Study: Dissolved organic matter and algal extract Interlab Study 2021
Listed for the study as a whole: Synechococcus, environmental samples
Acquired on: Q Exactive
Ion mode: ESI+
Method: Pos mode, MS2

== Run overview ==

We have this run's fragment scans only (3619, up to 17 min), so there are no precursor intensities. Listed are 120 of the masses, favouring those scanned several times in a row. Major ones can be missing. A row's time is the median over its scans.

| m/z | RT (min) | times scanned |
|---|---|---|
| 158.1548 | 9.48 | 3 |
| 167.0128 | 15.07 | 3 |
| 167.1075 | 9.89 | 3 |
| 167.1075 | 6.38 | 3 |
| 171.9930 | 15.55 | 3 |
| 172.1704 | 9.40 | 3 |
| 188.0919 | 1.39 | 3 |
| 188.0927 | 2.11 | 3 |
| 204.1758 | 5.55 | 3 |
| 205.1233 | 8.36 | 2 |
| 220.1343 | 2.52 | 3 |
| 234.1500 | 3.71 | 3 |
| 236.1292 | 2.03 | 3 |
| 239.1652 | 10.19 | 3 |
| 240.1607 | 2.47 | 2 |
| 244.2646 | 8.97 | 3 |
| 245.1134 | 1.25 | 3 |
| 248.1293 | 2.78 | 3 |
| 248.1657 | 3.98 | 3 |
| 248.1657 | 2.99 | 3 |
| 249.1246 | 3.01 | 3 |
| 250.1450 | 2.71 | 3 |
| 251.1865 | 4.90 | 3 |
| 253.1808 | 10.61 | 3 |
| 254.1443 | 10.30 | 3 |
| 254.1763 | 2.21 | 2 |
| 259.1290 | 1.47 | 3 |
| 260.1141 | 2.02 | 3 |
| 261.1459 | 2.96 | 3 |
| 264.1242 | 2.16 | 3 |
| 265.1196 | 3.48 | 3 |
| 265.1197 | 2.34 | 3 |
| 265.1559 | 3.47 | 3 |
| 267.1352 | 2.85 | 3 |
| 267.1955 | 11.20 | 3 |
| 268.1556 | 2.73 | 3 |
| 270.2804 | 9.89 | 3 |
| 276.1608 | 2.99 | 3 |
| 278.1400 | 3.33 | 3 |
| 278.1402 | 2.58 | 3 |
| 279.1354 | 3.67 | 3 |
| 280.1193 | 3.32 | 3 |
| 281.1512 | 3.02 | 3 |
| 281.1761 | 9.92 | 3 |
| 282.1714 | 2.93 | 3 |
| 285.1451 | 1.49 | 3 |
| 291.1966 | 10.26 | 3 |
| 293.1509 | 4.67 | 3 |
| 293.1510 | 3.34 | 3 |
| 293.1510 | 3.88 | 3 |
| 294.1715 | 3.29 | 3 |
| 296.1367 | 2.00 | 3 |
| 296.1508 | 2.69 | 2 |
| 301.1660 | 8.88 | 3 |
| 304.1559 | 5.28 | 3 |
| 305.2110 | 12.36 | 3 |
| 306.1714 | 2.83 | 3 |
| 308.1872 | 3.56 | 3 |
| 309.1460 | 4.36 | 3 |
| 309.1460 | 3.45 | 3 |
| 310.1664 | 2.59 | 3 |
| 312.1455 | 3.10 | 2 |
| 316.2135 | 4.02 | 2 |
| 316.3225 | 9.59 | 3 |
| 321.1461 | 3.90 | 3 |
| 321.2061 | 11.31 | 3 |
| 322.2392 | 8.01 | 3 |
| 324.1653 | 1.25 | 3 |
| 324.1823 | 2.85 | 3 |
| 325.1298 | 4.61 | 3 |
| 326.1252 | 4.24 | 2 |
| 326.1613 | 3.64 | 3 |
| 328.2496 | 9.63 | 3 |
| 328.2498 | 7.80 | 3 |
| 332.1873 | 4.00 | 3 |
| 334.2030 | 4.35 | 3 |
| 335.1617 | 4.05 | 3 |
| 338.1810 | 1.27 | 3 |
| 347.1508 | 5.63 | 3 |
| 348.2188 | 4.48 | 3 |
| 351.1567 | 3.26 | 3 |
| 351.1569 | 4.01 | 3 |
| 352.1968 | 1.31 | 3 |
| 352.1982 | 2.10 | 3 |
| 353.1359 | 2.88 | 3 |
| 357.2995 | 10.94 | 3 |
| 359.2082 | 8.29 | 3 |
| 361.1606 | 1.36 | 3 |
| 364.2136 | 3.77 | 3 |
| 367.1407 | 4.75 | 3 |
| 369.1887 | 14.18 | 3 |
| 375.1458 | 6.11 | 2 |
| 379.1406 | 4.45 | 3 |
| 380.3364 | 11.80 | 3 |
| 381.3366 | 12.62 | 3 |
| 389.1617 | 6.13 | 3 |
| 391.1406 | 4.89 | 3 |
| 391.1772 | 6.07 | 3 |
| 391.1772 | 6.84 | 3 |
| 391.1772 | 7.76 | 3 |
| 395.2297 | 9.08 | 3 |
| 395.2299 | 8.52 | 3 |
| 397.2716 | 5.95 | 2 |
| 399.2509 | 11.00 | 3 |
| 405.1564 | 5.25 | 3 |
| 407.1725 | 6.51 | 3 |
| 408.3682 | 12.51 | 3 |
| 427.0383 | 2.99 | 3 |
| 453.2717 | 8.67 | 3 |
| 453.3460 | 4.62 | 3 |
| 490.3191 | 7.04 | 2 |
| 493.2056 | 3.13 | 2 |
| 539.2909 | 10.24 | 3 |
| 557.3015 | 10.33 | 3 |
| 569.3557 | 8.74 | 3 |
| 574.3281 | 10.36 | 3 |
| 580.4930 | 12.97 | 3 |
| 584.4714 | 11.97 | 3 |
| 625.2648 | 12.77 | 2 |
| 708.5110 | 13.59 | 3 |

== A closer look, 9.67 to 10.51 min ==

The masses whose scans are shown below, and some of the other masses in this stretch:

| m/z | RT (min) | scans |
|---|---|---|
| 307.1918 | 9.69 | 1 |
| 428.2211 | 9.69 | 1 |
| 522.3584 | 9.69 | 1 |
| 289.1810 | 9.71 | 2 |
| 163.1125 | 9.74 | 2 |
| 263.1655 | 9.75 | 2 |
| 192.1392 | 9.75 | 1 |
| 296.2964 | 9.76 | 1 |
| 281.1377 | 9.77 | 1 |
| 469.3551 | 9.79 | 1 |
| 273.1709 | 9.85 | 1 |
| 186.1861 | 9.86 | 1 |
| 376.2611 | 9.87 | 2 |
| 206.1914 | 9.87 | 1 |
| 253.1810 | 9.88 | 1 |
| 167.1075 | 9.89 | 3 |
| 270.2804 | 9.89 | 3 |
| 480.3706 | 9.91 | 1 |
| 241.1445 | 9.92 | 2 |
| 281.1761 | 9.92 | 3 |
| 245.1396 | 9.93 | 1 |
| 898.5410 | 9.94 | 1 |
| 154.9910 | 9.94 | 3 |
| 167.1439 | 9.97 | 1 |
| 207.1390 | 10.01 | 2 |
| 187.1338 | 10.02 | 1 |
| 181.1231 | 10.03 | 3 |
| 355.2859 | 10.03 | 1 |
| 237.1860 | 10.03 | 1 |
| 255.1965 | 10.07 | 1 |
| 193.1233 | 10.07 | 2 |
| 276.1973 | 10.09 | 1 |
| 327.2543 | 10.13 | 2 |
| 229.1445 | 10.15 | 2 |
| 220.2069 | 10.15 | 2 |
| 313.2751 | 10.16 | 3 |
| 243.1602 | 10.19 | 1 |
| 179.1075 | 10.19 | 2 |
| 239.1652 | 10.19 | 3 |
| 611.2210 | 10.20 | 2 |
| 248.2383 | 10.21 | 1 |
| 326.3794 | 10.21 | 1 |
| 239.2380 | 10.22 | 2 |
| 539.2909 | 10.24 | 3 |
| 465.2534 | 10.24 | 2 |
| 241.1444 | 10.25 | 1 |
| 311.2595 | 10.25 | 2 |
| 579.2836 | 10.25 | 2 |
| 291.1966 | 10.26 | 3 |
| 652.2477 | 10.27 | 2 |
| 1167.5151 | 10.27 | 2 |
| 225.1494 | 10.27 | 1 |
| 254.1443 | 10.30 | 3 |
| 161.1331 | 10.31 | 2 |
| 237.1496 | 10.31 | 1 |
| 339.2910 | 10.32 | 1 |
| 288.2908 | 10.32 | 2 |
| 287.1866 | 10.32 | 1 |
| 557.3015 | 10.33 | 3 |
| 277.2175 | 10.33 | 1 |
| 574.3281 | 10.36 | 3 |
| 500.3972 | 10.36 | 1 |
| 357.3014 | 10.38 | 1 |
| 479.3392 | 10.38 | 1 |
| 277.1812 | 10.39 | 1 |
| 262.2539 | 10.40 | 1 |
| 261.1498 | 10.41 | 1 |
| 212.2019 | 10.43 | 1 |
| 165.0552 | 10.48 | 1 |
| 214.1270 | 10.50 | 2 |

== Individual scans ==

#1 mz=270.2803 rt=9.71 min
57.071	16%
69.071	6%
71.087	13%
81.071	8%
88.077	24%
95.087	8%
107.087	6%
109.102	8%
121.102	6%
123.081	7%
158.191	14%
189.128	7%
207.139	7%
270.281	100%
Ion formula probably C17H36NO+. Estimated probability 0.81.
Annotated peaks:
  m/z 57.071 C4H9+
  m/z 69.071 C5H9+
  m/z 71.087 C5H11+
  m/z 81.071 C6H9+
  m/z 88.077 C4H10NO+
  m/z 95.087 C7H11+
  m/z 107.087 C8H11+
  m/z 109.102 C8H13+
  m/z 158.191 C10H24N+
  m/z 270.281 precursor

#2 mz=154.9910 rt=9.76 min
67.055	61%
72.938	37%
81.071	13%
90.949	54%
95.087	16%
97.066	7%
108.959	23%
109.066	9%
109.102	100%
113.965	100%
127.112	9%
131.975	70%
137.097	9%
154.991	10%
Likely iron adduct ion: FeC4H7N2O+. Estimated probability 0.95.

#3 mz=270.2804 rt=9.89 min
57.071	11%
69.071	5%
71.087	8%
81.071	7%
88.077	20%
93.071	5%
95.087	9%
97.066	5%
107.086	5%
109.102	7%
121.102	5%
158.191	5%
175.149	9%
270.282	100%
C17H36NO+; most likely C17H35NO as [M+H]+. No structure assigned. A better scan would help confirm this. Estimated probability 0.78.
Annotated peaks:
  m/z 57.071 C4H9+
  m/z 69.071 C5H9+
  m/z 71.087 C5H11+
  m/z 81.071 C6H9+
  m/z 88.077 C4H10NO+
  m/z 93.071 C7H9+
  m/z 95.087 C7H11+
  m/z 97.066 C6H9O+
  m/z 107.086 C8H11+
  m/z 109.102 C8H13+
  m/z 158.191 C10H24N+
  m/z 270.282 precursor

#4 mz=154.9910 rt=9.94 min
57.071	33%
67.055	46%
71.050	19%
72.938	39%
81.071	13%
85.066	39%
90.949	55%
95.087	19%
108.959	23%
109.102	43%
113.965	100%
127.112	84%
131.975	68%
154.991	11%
Likely iron adduct ion: FeC4H7N2O+. A better scan would help confirm this. Estimated probability 0.94.

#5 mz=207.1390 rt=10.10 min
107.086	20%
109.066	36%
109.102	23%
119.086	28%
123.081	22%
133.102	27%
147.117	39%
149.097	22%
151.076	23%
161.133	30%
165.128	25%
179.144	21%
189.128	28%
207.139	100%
Ion formula C13H19O2+; adduct and structure open. Estimated probability 1.00.
Annotated peaks:
  m/z 107.086 C8H11+
  m/z 109.066 C7H9O+ (C6H10O lost)
  m/z 109.102 C8H13+ (C5H6O2 lost)
  m/z 119.086 C9H11+ (C4H8O2 lost)
  m/z 147.117 C11H15+ (C2H4O2 lost)
  m/z 149.097 C10H13O+ (C3H6O lost)
  m/z 151.076 C9H11O2+ (C4H8 lost)
  m/z 161.133 C12H17+ (CH2O2 lost)
  m/z 165.128 C11H17O+ (C2H2O lost)
  m/z 179.144 C12H19O+ (CO lost)
  m/z 189.128 C13H17O+ (H2O lost)
  m/z 207.139 precursor

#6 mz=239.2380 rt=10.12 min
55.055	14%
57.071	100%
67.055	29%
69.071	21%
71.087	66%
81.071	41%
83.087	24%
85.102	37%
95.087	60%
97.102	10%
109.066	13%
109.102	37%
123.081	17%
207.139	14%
Ion formula C16H31O+; adduct and structure open. Estimated probability 1.00.
Annotated peaks:
  m/z 55.055 C4H7+
  m/z 57.071 C4H9+
  m/z 67.055 C5H7+
  m/z 69.071 C5H9+
  m/z 71.087 C5H11+
  m/z 81.071 C6H9+
  m/z 83.087 C6H11+
  m/z 85.102 C6H13+
  m/z 95.087 C7H11+
  m/z 97.102 C7H13+
  m/z 109.102 C8H13+

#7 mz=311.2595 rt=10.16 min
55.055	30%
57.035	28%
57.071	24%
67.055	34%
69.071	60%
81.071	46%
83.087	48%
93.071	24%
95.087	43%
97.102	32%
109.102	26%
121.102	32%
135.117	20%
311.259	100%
Ion formula C19H35O3+; adduct and structure open. Estimated probability 1.00. Likely class: Glycerolipids.
Annotated peaks:
  m/z 55.055 C4H7+
  m/z 57.035 C3H5O+
  m/z 57.071 C4H9+
  m/z 67.055 C5H7+
  m/z 69.071 C5H9+
  m/z 81.071 C6H9+
  m/z 83.087 C6H11+
  m/z 93.071 C7H9+
  m/z 95.087 C7H11+
  m/z 97.102 C7H13+
  m/z 109.102 C8H13+
  m/z 135.117 C10H15+
  m/z 311.259 precursor

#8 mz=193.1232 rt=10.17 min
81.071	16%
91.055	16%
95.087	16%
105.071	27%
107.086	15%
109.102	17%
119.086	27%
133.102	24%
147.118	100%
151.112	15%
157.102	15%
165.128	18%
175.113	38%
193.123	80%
Ion formula C12H17O2+; adduct and structure open. Estimated probability 1.00.
Annotated peaks:
  m/z 81.071 C6H9+
  m/z 91.055 C7H7+
  m/z 95.087 C7H11+ (C5H6O2 lost)
  m/z 105.071 C8H9+ (C4H8O2 lost)
  m/z 107.086 C8H11+ (C4H6O2 lost)
  m/z 109.102 C8H13+ (C4H4O2 lost)
  m/z 119.086 C9H11+ (C3H6O2 lost)
  m/z 147.118 C11H15+ (CH2O2 lost)
  m/z 151.112 C10H15O+ (C2H2O lost)
  m/z 157.102 C12H13+ (2 H2O lost)
  m/z 165.128 C11H17O+ (CO lost)
  m/z 175.113 C12H15O+ (H2O lost)
  m/z 193.123 precursor

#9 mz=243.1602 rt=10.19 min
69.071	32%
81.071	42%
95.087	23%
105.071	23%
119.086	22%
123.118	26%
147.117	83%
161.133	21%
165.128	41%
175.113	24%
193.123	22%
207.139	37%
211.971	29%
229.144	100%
Ion formula C13H23O4+; adduct and structure open. Estimated probability 1.00.
Annotated peaks:
  m/z 69.071 C5H9+
  m/z 81.071 C6H9+
  m/z 95.087 C7H11+
  m/z 105.071 C8H9+
  m/z 119.086 C9H11+
  m/z 123.118 C9H15+
  m/z 147.117 C11H15+
  m/z 161.133 C12H17+
  m/z 165.128 C11H17O+ (C2H6O3 lost)
  m/z 175.113 C12H15O+
  m/z 193.123 C12H17O2+
  m/z 207.139 C13H19O2+ (2 H2O lost)
  m/z 229.144 C12H21O4+ (CH2 lost)

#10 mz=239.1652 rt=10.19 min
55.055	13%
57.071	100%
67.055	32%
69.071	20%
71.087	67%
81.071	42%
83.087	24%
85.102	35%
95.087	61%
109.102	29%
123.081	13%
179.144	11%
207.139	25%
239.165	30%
Ion formula C14H23O3+; adduct and structure open. Estimated probability 0.99.
Annotated peaks:
  m/z 55.055 C4H7+
  m/z 57.071 C4H9+
  m/z 67.055 C5H7+
  m/z 69.071 C5H9+
  m/z 71.087 C5H11+
  m/z 81.071 C6H9+
  m/z 83.087 C6H11+
  m/z 85.102 C6H13+
  m/z 95.087 C7H11+
  m/z 109.102 C8H13+
  m/z 179.144 C12H19O+ (C2H4O2 lost)
  m/z 207.139 C13H19O2+ (CH4O lost)
  m/z 239.165 precursor

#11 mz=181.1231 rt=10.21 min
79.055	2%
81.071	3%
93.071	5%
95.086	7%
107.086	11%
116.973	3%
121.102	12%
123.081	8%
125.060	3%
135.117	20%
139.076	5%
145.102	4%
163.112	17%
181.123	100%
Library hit: Dihydroactinidiolide; C11H16O2; [M+H]+; CC1(C)CCCC2(C)OC(=O)C=C12. No standard was run, so an isomer is possible. Class: Organoheterocyclic compounds > Benzofurans.
Annotated peaks:
  m/z 79.055 C6H7+
  m/z 81.071 C6H9+
  m/z 93.071 C7H9+ (C4H8O2 lost)
  m/z 95.086 C7H11+ (C4H6O2 lost)
  m/z 107.086 C8H11+ (C3H6O2 lost)
  m/z 125.060 C7H9O2+ (C4H8 lost)
  m/z 135.117 C10H15+ (CH2O2 lost)
  m/z 139.076 C8H11O2+ (C3H6 lost)
  m/z 145.102 C11H13+ (2 H2O lost)
  m/z 163.112 C11H15O+ (H2O lost)
  m/z 181.123 precursor

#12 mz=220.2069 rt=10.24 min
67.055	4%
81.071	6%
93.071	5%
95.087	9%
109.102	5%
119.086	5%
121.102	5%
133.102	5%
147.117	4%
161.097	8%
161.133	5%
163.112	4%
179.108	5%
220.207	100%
Ion formula C15H26N+; adduct and structure open. Estimated probability 0.98.
Annotated peaks:
  m/z 67.055 C5H7+
  m/z 81.071 C6H9+
  m/z 93.071 C7H9+
  m/z 95.087 C7H11+
  m/z 109.102 C8H13+
  m/z 119.086 C9H11+
  m/z 147.117 C11H15+ (C4H11N lost)
  m/z 161.133 C12H17+ (C3H9N lost)
  m/z 220.207 precursor

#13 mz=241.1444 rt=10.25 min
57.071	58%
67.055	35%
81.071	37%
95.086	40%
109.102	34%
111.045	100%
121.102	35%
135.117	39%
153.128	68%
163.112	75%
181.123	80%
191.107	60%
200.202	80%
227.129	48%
Ion formula C13H21O4+; adduct and structure open. Estimated probability 0.93.
Annotated peaks:
  m/z 57.071 C4H9+
  m/z 67.055 C5H7+
  m/z 81.071 C6H9+
  m/z 95.086 C7H11+
  m/z 109.102 C8H13+
  m/z 111.045 C6H7O2+
  m/z 135.117 C10H15+
  m/z 153.128 C10H17O+ (C3H4O3 lost)
  m/z 163.112 C11H15O+ (C2H6O3 lost)
  m/z 181.123 C11H17O2+ (C2H4O2 lost)
  m/z 191.107 C12H15O2+
  m/z 227.129 C12H19O4+ (CH2 lost)

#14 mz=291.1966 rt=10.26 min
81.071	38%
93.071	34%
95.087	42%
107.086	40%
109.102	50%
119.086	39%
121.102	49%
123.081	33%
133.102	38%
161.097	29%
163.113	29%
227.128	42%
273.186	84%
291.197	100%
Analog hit: 1,7,7-Trimethyl-1,2,3,3a,5a,6,7,8-Octahydrocyclopenta[c]pentalene-4-Carboxylic Acid | CC1CCC2C(C(=O)O)=CC3CC(C)(C)CC132 | [M+H]+ | delta +56.0262 | +C3H4O. That gives C18H26O3 ([M+H]+). The formula is firmer than the structure.
Annotated peaks:
  m/z 81.071 C6H9+
  m/z 93.071 C7H9+
  m/z 95.087 C7H11+
  m/z 107.086 C8H11+
  m/z 109.102 C8H13+
  m/z 119.086 C9H11+
  m/z 161.097 C11H13O+
  m/z 163.113 C11H15O+
  m/z 273.186 C18H25O2+ (H2O lost)
  m/z 291.197 precursor

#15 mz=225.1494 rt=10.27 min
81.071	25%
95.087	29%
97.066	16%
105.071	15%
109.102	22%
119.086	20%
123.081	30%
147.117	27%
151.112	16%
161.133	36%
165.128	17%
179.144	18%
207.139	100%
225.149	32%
C13H21O3+; most likely C13H20O3 as [M+H]+. No structure assigned. Estimated probability 0.73.
Annotated peaks:
  m/z 81.071 C6H9+
  m/z 95.087 C7H11+
  m/z 97.066 C6H9O+
  m/z 105.071 C8H9+
  m/z 109.102 C8H13+
  m/z 119.086 C9H11+
  m/z 147.117 C11H15+ (C2H6O3 lost)
  m/z 151.112 C10H15O+ (C3H6O2 lost)
  m/z 161.133 C12H17+ (CH2O2 + H2O lost)
  m/z 165.128 C11H17O+ (C2H4O2 lost)
  m/z 179.144 C12H19O+ (CH2O2 lost)
  m/z 207.139 C13H19O2+ (H2O lost)
  m/z 225.149 precursor

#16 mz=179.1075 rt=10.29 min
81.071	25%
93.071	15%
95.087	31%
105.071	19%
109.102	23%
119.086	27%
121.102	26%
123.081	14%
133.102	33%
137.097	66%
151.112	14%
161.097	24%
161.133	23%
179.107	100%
Ion formula C11H15O2+; adduct and structure open. Estimated probability 1.00. Likely class: Organooxygen compounds.
Annotated peaks:
  m/z 81.071 C6H9+ (C5H6O2 lost)
  m/z 93.071 C7H9+ (C4H6O2 lost)
  m/z 95.087 C7H11+ (C4H4O2 lost)
  m/z 105.071 C8H9+ (C3H6O2 lost)
  m/z 109.102 C8H13+ (C3H2O2 lost)
  m/z 119.086 C9H11+ (C2H4O2 lost)
  m/z 137.097 C9H13O+ (C2H2O lost)
  m/z 151.112 C10H15O+ (CO lost)
  m/z 161.097 C11H13O+ (H2O lost)
  m/z 179.107 precursor

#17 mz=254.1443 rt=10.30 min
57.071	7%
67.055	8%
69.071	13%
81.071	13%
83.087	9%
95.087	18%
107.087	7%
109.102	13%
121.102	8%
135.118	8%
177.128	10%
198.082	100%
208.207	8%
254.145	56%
[M+H]+ of C11H19N5S: Irgarol, CSc1nc(NC2CC2)nc(NC(C)(C)C)n1. Estimated probability 1.00. Likely class: Triazines.
Annotated peaks:
  m/z 57.071 C4H9+ (piece *C(C)(C)C)
  m/z 67.055 C5H7+
  m/z 69.071 C5H9+
  m/z 81.071 C6H9+
  m/z 83.087 C6H11+
  m/z 95.087 C7H11+
  m/z 107.087 C8H11+
  m/z 109.102 C8H13+
  m/z 198.082 C7H12N5S+ (piece *Nc1nc(NC2CC2)nc(SC)n1)
  m/z 254.145 precursor
Candidates for C11H19N5S [M+H]+, with the chance of each:
  Irgarol, CSc1nc(NC2CC2)nc(NC(C)(C)C)n1 1.00
  something else 0.00

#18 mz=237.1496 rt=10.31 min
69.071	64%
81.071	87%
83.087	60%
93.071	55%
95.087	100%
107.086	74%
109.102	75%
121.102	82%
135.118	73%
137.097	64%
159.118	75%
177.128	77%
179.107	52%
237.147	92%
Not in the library, but it fragments like Eremofortin B (C=C(C)C1CC2(C)C(=CC1=O)C1OC1C(O)C2C) offset by -12.0000 = -C. So [M+H]+ of C14H20O3. The formula is firmer than the structure.
Annotated peaks:
  m/z 69.071 C5H9+
  m/z 81.071 C6H9+
  m/z 83.087 C6H11+
  m/z 93.071 C7H9+
  m/z 95.087 C7H11+
  m/z 107.086 C8H11+
  m/z 109.102 C8H13+
  m/z 135.118 C10H15+
  m/z 137.097 C9H13O+
  m/z 159.118 C12H15+ (C2H6O3 lost)
  m/z 177.128 C12H17O+ (C2H4O2 lost)
  m/z 179.107 C11H15O2+ (C3H6O lost)

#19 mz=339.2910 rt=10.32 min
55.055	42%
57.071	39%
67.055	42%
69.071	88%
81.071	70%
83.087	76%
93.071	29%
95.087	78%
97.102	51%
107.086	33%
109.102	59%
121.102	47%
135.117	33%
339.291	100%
Ion formula C21H39O3+; adduct and structure open. Estimated probability 1.00. Likely class: Glycerolipids.
Annotated peaks:
  m/z 55.055 C4H7+
  m/z 57.071 C4H9+
  m/z 67.055 C5H7+
  m/z 69.071 C5H9+
  m/z 81.071 C6H9+
  m/z 83.087 C6H11+
  m/z 93.071 C7H9+
  m/z 95.087 C7H11+
  m/z 97.102 C7H13+
  m/z 107.086 C8H11+
  m/z 109.102 C8H13+
  m/z 135.117 C10H15+
  m/z 339.291 precursor

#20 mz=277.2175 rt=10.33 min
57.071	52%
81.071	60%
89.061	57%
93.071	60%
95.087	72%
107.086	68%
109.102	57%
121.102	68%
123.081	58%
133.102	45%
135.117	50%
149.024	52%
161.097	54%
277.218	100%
Ion formula C18H29O2+; adduct and structure open. Estimated probability 1.00.
Annotated peaks:
  m/z 57.071 C4H9+
  m/z 81.071 C6H9+
  m/z 93.071 C7H9+
  m/z 95.087 C7H11+
  m/z 107.086 C8H11+
  m/z 109.102 C8H13+
  m/z 135.117 C10H15+
  m/z 161.097 C11H13O+
  m/z 277.218 precursor

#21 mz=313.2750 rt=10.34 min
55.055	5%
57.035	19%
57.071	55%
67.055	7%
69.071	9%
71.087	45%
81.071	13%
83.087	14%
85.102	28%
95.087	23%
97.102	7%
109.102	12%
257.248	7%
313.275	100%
Ion formula C19H37O3+; adduct and structure open. Estimated probability 1.00. Likely class: Glycerolipids.
Annotated peaks:
  m/z 55.055 C4H7+
  m/z 57.035 C3H5O+
  m/z 57.071 C4H9+
  m/z 67.055 C5H7+
  m/z 69.071 C5H9+
  m/z 71.087 C5H11+
  m/z 81.071 C6H9+
  m/z 83.087 C6H11+
  m/z 85.102 C6H13+
  m/z 95.087 C7H11+
  m/z 97.102 C7H13+
  m/z 109.102 C8H13+
  m/z 257.248 C16H33O2+ (C3H4O lost)
  m/z 313.275 precursor

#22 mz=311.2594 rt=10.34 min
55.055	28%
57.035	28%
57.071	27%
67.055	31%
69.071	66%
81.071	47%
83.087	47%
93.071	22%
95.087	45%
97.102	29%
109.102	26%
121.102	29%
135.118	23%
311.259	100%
Ion formula C19H35O3+; adduct and structure open. Estimated probability 1.00. Likely class: Glycerolipids.
Annotated peaks:
  m/z 55.055 C4H7+
  m/z 57.035 C3H5O+
  m/z 57.071 C4H9+
  m/z 67.055 C5H7+
  m/z 69.071 C5H9+
  m/z 81.071 C6H9+
  m/z 83.087 C6H11+
  m/z 93.071 C7H9+
  m/z 95.087 C7H11+
  m/z 97.102 C7H13+
  m/z 109.102 C8H13+
  m/z 135.118 C10H15+
  m/z 311.259 precursor

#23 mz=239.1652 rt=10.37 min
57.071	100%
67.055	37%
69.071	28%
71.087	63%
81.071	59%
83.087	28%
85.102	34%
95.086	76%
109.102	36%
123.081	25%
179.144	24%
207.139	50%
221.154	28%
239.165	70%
Ion formula C14H23O3+; adduct and structure open. May be an in-source fragment. Estimated probability 0.99.
Annotated peaks:
  m/z 57.071 C4H9+
  m/z 67.055 C5H7+
  m/z 69.071 C5H9+
  m/z 71.087 C5H11+
  m/z 81.071 C6H9+
  m/z 83.087 C6H11+
  m/z 85.102 C6H13+
  m/z 95.086 C7H11+
  m/z 109.102 C8H13+
  m/z 179.144 C12H19O+ (C2H4O2 lost)
  m/z 207.139 C13H19O2+ (CH4O lost)
  m/z 221.154 C14H21O2+ (H2O lost)
  m/z 239.165 precursor

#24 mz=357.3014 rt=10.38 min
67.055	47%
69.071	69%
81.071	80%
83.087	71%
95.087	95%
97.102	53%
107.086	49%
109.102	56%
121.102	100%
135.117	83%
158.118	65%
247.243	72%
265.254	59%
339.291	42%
Tentatively the lipid MG 18:1 (C21H40O4, [M+H]+). Estimated probability 0.50.
Annotated peaks:
  m/z 67.055 C5H7+
  m/z 69.071 C5H9+
  m/z 81.071 C6H9+
  m/z 83.087 C6H11+
  m/z 95.087 C7H11+
  m/z 97.102 C7H13+
  m/z 107.086 C8H11+
  m/z 109.102 C8H13+
  m/z 135.117 C10H15+
  m/z 247.243 C18H31+
  m/z 265.254 C18H33O+ (C3H8O3 lost)
  m/z 339.291 C21H39O3+ (H2O lost)

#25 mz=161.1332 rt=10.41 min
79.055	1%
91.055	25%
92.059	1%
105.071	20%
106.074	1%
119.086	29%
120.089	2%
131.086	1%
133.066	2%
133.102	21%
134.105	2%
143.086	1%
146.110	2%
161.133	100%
Ion formula C12H17+; adduct and structure open. Estimated probability 1.00.
Annotated peaks:
  m/z 91.055 C7H7+ (C5H10 lost)
  m/z 105.071 C8H9+ (C4H8 lost)
  m/z 119.086 C9H11+ (C3H6 lost)
  m/z 161.133 precursor

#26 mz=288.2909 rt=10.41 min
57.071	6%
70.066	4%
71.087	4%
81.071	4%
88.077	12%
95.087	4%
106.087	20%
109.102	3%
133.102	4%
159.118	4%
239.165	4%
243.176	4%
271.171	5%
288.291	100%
Ion formula C17H38NO2+; adduct and structure open. Estimated probability 1.00.
Annotated peaks:
  m/z 57.071 C4H9+
  m/z 71.087 C5H11+
  m/z 81.071 C6H9+
  m/z 95.087 C7H11+
  m/z 109.102 C8H13+
  m/z 288.291 precursor

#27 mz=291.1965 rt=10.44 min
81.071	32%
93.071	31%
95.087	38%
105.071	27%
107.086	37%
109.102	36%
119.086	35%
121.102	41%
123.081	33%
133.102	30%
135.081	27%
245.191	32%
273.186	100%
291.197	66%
Ion formula C18H27O3+; adduct and structure open. Estimated probability 1.00.
Annotated peaks:
  m/z 81.071 C6H9+
  m/z 93.071 C7H9+
  m/z 95.087 C7H11+
  m/z 105.071 C8H9+
  m/z 107.086 C8H11+
  m/z 109.102 C8H13+
  m/z 119.086 C9H11+
  m/z 245.191 C17H25O+ (CH2O2 lost)
  m/z 273.186 C18H25O2+ (H2O lost)
  m/z 291.197 precursor

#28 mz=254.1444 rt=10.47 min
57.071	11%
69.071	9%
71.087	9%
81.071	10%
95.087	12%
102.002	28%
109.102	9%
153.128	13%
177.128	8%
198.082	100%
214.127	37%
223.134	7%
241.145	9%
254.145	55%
[M+H]+ of C11H19N5S: Irgarol, CSc1nc(NC2CC2)nc(NC(C)(C)C)n1, or an isomer much like it. Estimated probability 0.90.
Annotated peaks:
  m/z 57.071 C4H9+
  m/z 69.071 C5H9+
  m/z 71.087 C5H11+
  m/z 81.071 C6H9+
  m/z 95.087 C7H11+
  m/z 109.102 C8H13+
  m/z 198.082 C7H12N5S+ (C4H8 lost)
  m/z 254.145 precursor
Candidates for C11H19N5S [M+H]+, with the chance of each:
  Irgarol, CSc1nc(NC2CC2)nc(NC(C)(C)C)n1 0.22
  something else 0.78

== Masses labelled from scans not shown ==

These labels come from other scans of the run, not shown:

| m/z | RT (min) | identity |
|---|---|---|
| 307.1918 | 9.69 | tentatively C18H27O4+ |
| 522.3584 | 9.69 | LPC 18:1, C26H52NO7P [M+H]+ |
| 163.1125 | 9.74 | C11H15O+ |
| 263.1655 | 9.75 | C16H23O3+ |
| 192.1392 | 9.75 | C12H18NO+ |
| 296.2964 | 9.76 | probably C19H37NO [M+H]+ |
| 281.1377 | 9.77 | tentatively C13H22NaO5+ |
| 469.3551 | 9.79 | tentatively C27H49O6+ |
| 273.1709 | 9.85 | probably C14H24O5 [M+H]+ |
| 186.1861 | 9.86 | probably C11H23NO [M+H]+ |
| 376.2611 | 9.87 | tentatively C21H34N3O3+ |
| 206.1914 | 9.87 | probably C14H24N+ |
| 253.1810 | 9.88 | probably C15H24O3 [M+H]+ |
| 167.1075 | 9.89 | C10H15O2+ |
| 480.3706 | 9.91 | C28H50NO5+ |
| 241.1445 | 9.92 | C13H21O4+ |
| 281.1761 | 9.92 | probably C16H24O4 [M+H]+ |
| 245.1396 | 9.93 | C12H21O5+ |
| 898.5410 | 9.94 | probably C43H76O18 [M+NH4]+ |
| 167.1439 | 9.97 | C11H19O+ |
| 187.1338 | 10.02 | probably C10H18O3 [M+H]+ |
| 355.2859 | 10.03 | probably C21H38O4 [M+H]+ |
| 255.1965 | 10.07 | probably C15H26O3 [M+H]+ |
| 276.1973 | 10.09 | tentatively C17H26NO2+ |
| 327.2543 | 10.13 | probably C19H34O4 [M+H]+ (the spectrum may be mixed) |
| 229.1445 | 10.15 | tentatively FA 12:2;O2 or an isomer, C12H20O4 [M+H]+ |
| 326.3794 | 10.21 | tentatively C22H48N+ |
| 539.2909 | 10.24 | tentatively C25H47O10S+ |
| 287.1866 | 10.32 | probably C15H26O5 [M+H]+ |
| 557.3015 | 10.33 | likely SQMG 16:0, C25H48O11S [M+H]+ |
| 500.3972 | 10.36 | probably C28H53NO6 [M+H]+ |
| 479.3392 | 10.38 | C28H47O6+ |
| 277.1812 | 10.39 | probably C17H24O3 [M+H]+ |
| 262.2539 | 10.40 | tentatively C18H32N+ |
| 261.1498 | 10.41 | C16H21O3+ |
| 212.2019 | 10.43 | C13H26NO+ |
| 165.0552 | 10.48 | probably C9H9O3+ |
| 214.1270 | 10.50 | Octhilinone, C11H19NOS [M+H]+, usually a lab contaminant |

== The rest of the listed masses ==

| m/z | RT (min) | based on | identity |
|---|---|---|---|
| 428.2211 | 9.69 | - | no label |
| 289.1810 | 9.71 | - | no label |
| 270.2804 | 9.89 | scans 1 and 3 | probably C17H35NO [M+H]+ |
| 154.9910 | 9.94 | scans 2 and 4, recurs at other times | probably an iron adduct ion (perhaps background, or a peak's tail) |
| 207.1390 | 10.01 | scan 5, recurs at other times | C13H19O2+ (perhaps background, or a peak's tail) |
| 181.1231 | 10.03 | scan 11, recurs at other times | putatively Dihydroactinidiolide, C11H16O2 [M+H]+ (perhaps background, or a peak's tail) |
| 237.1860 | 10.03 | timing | probably [M+H-H2O]+ of the molecule that gives 255.1965 (C15H26O3) |
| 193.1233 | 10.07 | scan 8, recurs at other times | C12H17O2+ (perhaps background, or a peak's tail) |
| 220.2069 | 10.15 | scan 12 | C15H26N+ |
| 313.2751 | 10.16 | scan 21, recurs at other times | C19H37O3+ (perhaps background, or a peak's tail) |
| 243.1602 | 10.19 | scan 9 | C13H23O4+ |
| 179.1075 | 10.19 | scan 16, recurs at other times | C11H15O2+ (perhaps background, or a peak's tail) |
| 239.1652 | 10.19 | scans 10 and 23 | C14H23O3+ |
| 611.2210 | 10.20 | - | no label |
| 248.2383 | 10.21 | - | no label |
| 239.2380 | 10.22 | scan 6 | C16H31O+ |
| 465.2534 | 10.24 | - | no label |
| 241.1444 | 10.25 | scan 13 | C13H21O4+ |
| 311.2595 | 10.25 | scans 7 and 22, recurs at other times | C19H35O3+ (perhaps background, or a peak's tail) |
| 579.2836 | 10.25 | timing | probably [M+Na]+ of the molecule that gives 557.3015 (likely SQMG 16:0) |
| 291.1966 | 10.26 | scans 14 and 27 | probably C18H26O3 [M+H]+ |
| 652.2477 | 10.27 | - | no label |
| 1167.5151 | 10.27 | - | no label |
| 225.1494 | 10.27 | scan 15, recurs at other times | probably C13H20O3 [M+H]+ (perhaps background, or a peak's tail) |
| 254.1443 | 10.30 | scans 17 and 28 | Irgarol, C11H19N5S [M+H]+ |
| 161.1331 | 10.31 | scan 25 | C12H17+ |
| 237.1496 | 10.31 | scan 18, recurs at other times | probably C14H20O3 [M+H]+ (perhaps background, or a peak's tail) |
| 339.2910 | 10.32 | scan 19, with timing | probably [M+H-H2O]+ of the molecule that gives 357.3014 (tentatively MG 18:1) |
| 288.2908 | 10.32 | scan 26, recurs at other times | C17H38NO2+ (perhaps background, or a peak's tail) |
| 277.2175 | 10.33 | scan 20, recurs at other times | C18H29O2+ (perhaps background, or a peak's tail) |
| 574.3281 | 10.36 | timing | probably [M+NH4]+ of the molecule that gives 557.3015 (likely SQMG 16:0) |
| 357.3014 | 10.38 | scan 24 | tentatively MG 18:1, C21H40O4 [M+H]+ |

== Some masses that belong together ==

- At 10.07 min, 2 masses probably come from one molecule, C15H26O3: 255.1965 [M+H]+ and 237.1860 [M+H-H2O]+.
- At 10.33 min, 3 masses probably come from one molecule, likely SQMG 16:0 (C25H48O11S): 557.3015 [M+H]+, 579.2836 [M+Na]+ and 574.3281 [M+NH4]+.
- At 10.38 min, 2 masses probably come from one molecule, tentatively MG 18:1 (C21H40O4): 357.3014 [M+H]+ and 339.2910 [M+H-H2O]+.